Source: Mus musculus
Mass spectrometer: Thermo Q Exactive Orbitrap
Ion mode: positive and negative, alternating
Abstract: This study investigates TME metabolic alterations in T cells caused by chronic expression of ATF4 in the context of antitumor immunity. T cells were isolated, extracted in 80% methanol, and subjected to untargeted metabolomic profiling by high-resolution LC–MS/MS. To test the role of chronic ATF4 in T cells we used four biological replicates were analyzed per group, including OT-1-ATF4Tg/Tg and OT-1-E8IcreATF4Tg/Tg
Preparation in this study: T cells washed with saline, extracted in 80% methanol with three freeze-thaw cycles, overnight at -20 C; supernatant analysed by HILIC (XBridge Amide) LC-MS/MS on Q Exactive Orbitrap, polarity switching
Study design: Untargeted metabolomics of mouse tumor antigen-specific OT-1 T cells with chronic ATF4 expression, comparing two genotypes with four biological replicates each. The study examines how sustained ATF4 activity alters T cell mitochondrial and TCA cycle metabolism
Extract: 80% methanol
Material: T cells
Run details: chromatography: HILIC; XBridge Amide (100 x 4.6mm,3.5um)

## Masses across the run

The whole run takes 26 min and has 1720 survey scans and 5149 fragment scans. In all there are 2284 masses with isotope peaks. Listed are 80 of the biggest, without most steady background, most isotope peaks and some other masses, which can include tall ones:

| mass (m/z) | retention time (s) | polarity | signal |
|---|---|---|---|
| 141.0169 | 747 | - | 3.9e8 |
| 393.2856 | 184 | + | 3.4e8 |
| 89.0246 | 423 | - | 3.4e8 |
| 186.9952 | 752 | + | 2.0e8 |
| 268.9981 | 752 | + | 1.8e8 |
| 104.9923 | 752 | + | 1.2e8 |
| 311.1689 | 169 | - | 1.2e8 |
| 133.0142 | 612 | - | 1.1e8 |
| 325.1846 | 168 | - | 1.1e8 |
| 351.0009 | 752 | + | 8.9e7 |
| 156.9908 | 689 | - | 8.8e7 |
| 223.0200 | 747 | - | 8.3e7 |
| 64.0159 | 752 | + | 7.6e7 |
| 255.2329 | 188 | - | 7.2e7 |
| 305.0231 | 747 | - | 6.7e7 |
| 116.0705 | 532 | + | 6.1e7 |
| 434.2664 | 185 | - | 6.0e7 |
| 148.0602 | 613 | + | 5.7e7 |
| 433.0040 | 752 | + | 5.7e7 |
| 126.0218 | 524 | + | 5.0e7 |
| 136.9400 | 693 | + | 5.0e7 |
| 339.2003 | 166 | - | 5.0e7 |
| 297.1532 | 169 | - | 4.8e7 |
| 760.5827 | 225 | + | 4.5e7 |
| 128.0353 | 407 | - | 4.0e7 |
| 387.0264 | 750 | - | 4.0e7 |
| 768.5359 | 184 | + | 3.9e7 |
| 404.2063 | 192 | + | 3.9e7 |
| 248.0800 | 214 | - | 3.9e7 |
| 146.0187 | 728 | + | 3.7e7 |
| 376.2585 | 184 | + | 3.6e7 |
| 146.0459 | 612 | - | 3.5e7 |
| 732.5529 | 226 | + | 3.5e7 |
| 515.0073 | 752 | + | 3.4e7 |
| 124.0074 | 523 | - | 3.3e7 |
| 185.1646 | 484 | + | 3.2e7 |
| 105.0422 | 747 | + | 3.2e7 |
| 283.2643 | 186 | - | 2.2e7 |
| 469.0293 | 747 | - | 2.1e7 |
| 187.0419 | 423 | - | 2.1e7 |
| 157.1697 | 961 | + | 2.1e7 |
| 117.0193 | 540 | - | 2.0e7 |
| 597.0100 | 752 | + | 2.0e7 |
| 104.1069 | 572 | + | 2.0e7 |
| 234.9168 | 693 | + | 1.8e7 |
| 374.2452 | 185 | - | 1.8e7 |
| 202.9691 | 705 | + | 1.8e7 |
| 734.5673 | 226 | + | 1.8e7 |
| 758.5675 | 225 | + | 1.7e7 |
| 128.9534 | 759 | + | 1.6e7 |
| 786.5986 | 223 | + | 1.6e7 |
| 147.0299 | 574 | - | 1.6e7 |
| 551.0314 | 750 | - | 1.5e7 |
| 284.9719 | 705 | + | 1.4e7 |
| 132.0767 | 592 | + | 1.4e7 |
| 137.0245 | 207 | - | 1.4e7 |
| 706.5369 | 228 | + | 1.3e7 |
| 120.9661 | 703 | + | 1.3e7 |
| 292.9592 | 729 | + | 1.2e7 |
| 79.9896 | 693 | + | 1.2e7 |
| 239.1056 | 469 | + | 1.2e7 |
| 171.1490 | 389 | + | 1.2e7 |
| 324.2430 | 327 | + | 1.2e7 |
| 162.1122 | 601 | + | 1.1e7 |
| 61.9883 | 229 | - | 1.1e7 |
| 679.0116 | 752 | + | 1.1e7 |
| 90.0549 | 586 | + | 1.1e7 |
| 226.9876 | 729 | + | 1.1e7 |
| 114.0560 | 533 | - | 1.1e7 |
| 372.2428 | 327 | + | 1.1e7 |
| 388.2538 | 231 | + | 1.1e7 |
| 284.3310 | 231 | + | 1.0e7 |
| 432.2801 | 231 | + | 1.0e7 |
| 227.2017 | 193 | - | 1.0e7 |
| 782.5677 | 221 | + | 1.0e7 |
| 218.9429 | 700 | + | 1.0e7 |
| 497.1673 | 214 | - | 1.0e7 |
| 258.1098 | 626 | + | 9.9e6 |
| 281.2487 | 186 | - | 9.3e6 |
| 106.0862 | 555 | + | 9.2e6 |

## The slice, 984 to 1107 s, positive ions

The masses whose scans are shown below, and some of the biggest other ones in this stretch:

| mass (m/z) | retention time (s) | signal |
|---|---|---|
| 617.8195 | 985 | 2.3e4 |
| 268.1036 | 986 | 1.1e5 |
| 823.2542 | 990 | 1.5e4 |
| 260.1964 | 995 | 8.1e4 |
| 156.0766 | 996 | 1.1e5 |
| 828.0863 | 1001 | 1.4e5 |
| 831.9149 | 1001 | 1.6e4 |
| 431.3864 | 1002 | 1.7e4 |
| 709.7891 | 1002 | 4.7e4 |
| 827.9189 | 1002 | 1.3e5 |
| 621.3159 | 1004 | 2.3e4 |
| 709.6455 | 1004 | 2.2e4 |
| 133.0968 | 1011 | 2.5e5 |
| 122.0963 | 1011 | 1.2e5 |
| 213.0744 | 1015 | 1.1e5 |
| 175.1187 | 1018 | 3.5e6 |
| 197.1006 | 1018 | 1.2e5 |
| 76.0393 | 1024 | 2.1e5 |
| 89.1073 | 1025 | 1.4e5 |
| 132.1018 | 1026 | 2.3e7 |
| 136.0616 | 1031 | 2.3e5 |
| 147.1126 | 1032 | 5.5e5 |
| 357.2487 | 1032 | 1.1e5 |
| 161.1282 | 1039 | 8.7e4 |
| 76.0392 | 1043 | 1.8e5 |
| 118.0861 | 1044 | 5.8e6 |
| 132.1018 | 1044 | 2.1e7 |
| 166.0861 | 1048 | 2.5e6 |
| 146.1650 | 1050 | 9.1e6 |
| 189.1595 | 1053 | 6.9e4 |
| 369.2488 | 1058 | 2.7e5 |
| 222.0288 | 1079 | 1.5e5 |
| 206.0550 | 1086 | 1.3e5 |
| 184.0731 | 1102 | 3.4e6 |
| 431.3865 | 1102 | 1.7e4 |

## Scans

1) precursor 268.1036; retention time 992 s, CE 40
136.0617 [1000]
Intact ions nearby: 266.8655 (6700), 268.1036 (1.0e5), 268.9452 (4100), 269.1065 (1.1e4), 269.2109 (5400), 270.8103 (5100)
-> Ion C10H14N5O4+, likely [M+H]+ of C10H13N5O4; structure open.
Assigned peaks: 136.0617: C5H6N5+
Chance of each structure for C10H13N5O4 [M+H]+: Adenosine, Nc1ncnc2c1ncn2C1OC(CO)C(O)C1O: 30%; 2-(hydroxymethyl)-5-(2-imino-1H-purin-9-yl)oxolane-3,4-diol, N=c1nc2c(c[nH]1)ncn2C1OC(CO)C(O)C1O: 6%; something else: 64%

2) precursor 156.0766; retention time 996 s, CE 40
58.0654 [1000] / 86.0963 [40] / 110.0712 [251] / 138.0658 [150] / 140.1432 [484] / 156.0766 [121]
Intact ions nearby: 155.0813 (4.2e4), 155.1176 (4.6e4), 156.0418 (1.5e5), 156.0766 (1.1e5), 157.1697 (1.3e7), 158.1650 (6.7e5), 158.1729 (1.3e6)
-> Tentatively histidine, NC(Cc1c[nH]cn1)C(=O)O (C6H9N3O2, [M+H]+). The spectrum may be mixed.
Assigned peaks: 156.0766: precursor; 138.0658: C6H8N3O+; 110.0712: C5H8N3+; 58.0654: C3H8N+
Chance of each structure for C6H9N3O2 [M+H]+: histidine, NC(Cc1c[nH]cn1)C(=O)O: 68%; something else: 32%

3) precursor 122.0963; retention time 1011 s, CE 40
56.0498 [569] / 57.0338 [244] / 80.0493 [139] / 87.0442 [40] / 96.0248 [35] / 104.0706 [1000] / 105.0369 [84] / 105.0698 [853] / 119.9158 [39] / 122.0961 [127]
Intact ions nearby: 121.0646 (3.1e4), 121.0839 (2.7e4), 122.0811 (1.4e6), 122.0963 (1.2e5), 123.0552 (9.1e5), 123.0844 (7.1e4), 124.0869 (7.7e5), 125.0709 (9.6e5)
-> Ion formula C8H12N+; adduct and structure open. Likely class: Benzene and substituted derivatives. The spectrum may be mixed.
Assigned peaks: 122.0961: precursor; 105.0698: C8H9+; 80.0493: C5H6N+; 56.0498: C3H6N+
Chance of each structure for C8H11N [M+H]+: Phenethylamine, NCCc1ccccc1: 27%; something else: 73%

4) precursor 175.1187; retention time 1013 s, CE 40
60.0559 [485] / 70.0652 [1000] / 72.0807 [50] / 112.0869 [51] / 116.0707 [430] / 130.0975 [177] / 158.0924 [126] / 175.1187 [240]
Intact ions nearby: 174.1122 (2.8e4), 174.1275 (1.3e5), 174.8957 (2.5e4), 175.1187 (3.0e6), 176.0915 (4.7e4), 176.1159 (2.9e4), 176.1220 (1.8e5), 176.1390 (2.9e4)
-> Level 2: Arginine | C6H14N4O2 | [M+H]+ | N=C(N)NCCCC(N)C(=O)O No standard was run, so an isomer is possible.
Assigned peaks: 175.1187: precursor; 158.0924: C6H12N3O2+; 130.0975: C5H12N3O+; 116.0707: C5H10NO2+; 112.0869: C5H10N3+; 72.0807: C4H10N+; 70.0652: C4H8N+

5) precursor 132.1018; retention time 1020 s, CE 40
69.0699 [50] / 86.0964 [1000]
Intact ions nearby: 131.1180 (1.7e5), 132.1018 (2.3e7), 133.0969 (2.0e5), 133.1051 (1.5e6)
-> Ion C6H14NO2+, likely [M+H]+ of C6H13NO2; structure open.
Assigned peaks: 86.0964: C5H12N+; 69.0699: C5H9+

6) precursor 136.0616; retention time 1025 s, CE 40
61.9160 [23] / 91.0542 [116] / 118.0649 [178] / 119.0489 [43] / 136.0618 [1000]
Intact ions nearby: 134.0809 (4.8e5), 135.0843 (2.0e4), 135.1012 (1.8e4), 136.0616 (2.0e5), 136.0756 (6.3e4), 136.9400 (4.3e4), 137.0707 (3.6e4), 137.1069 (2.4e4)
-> Tentative composition C5H6N5+.

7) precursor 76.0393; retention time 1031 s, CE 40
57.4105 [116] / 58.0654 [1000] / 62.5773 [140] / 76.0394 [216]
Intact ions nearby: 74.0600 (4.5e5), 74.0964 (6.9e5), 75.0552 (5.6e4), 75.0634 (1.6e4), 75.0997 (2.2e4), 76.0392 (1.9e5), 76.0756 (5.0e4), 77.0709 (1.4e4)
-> Ion formula C2H6NO2+; adduct and structure open. A better scan would help confirm this. Much of the strong signal is not assigned to this ion.

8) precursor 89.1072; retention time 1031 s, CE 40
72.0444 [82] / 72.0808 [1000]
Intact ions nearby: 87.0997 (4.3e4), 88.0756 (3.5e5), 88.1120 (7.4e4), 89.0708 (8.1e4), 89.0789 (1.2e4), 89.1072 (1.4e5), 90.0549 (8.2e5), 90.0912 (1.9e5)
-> Ion C4H13N2+, likely [M+H]+ of C4H12N2; structure open. Likely class: Organonitrogen compounds.
Assigned peaks: 72.0808: C4H10N+
Chance of each structure for C4H12N2 [M+H]+: Putrescine, NCCCCN: 14%; 1,1-Dimethylethylenediamine, CN(C)CCN: 5%; 3-aminopropyl(methanidyl)azanium, [CH2-][NH2+]CCCN: 4%; N-Ethylethylenediamine, CCNCCN: 3%; something else: 74%

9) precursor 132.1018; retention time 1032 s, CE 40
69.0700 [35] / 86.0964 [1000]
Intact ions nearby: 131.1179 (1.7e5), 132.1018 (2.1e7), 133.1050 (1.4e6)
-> Ion C6H14NO2+, likely [M+H]+ of C6H13NO2; structure open.
Assigned peaks: 86.0964: C5H12N+
Chance of each structure for C6H13NO2 [M+H]+: Leucine, CC(C)CC(N)C(=O)O: 36%; Isoleucine, CCC(C)C(N)C(=O)O: 9%; something else: 55%

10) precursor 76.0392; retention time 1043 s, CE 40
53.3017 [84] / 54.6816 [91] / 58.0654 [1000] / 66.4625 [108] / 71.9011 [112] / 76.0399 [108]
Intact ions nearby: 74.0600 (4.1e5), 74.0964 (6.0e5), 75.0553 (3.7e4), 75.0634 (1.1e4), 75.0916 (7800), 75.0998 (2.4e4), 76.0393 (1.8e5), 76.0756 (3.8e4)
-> Ion formula C2H6NO2+; adduct and structure open. A better scan would help confirm this. Much of the strong signal is not assigned to this ion.

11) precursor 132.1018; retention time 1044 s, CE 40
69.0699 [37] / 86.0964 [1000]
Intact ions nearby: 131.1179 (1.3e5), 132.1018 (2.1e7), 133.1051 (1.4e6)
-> Ion C6H14NO2+, likely [M+H]+ of C6H13NO2; structure open.
Assigned peaks: 86.0964: C5H12N+
Chance of each structure for C6H13NO2 [M+H]+: Leucine, CC(C)CC(N)C(=O)O: 36%; Isoleucine, CCC(C)C(N)C(=O)O: 8%; something else: 56%

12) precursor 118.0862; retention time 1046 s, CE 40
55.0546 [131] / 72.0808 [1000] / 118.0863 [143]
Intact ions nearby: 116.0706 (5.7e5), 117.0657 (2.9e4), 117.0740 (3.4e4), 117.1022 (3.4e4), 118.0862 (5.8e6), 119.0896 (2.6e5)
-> Ion formula C5H12NO2+; adduct and structure open.
Assigned peaks: 118.0863: precursor; 72.0808: C4H10N+; 55.0546: C4H7+

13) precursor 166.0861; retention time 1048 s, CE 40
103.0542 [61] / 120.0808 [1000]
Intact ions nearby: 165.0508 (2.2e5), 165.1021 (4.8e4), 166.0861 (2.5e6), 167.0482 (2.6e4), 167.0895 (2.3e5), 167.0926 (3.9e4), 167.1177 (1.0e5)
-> [M+H]+ of C9H11NO2: Phenylalanine, NC(Cc1ccccc1)C(=O)O.
Assigned peaks: 120.0808: C8H10N+ phenylalanine immonium; 103.0542: C8H7+
Chance of each structure for C9H11NO2 [M+H]+: Phenylalanine, NC(Cc1ccccc1)C(=O)O: 95%; something else: 5%

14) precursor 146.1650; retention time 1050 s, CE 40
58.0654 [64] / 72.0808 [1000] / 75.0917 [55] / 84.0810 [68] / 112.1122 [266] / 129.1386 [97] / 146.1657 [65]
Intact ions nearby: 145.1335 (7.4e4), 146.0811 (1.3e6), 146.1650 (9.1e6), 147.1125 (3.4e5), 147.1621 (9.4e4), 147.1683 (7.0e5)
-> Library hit: spermidine; C7H19N3; [M+H]+; NCCCNCCCCN.
Assigned peaks: 146.1657: precursor; 129.1386: C7H17N2+; 75.0917: C3H11N2+; 72.0808: C4H10N+; 58.0654: C3H8N+

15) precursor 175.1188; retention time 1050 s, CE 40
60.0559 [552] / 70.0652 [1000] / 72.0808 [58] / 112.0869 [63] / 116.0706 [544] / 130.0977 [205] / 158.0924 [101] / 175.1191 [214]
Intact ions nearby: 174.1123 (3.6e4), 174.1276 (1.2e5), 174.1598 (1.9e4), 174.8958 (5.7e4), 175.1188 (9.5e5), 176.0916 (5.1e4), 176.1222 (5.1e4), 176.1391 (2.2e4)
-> Arginine, C6H14N4O2, [M+H]+, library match (level 2). SMILES N=C(N)NCCCC(N)C(=O)O Isomers are not excluded.
Assigned peaks: 175.1191: precursor; 158.0924: C6H12N3O2+; 130.0977: C5H12N3O+; 116.0706: C5H10NO2+; 112.0869: C5H10N3+; 72.0808: C4H10N+; 70.0652: C4H8N+

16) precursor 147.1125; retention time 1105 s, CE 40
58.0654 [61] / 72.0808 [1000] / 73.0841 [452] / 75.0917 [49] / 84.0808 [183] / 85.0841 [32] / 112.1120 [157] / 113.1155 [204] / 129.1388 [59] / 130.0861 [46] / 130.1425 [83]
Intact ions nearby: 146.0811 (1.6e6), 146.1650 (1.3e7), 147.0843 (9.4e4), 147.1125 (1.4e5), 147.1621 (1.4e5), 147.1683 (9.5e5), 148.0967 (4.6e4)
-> Ion formula C6H15N2O2+; adduct and structure open.
Assigned peaks: 130.0861: C6H12NO2+; 84.0808: C5H10N+; 75.0917: C3H11N2+; 72.0808: C4H10N+; 58.0654: C3H8N+

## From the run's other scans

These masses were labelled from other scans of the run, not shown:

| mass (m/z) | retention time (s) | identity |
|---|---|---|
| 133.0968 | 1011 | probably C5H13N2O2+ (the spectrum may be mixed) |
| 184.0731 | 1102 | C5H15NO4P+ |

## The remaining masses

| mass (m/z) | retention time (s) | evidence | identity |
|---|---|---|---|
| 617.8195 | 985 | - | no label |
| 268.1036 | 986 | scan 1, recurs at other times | probably C10H13N5O4 [M+H]+ (perhaps background, or a peak's tail) |
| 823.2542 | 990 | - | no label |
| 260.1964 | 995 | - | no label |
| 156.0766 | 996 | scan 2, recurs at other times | tentatively histidine, C6H9N3O2 [M+H]+ (the spectrum may be mixed) (perhaps background, or a peak's tail) |
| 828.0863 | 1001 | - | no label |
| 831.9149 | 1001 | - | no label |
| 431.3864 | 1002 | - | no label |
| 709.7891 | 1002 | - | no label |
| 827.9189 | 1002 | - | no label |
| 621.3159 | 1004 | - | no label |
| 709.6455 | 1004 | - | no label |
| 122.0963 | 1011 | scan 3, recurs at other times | C8H12N+ (the spectrum may be mixed) (perhaps background, or a peak's tail) |
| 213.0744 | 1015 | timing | probably [M+K]+ of the molecule that gives 175.1187 (putatively Arginine) |
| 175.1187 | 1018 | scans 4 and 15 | putatively Arginine, C6H14N4O2 [M+H]+ |
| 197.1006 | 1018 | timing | probably [M+Na]+ of the molecule that gives 175.1187 (putatively Arginine) |
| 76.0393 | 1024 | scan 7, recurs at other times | probably C2H6NO2+ (the spectrum may be mixed) (perhaps background, or a peak's tail) |
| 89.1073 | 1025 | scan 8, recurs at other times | probably C4H12N2 [M+H]+ (perhaps background, or a peak's tail) |
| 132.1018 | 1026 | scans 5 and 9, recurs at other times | probably C6H13NO2 [M+H]+ (perhaps background, or a peak's tail) |
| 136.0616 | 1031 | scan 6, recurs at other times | tentatively C5H6N5+ (perhaps background, or a peak's tail) |
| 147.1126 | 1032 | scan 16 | C6H15N2O2+ |
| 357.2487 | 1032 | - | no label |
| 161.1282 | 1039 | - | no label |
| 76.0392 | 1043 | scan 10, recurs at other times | probably C2H6NO2+ (the spectrum may be mixed) (perhaps background, or a peak's tail) |
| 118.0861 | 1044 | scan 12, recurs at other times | C5H12NO2+ (perhaps background, or a peak's tail) |
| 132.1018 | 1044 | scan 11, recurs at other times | probably C6H13NO2 [M+H]+ (perhaps background, or a peak's tail) |
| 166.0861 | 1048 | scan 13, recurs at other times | Phenylalanine, C9H11NO2 [M+H]+ (perhaps background, or a peak's tail) |
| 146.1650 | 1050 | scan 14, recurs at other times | putatively spermidine, C7H19N3 [M+H]+ (perhaps background, or a peak's tail) |
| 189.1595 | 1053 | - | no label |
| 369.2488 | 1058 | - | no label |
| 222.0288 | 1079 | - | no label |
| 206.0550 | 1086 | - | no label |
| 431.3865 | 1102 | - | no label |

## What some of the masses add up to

- At 1018 s, 3 masses probably come from one molecule, putatively Arginine (C6H14N4O2): 175.1187 [M+H]+, 197.1006 [M+Na]+ and 213.0744 [M+K]+.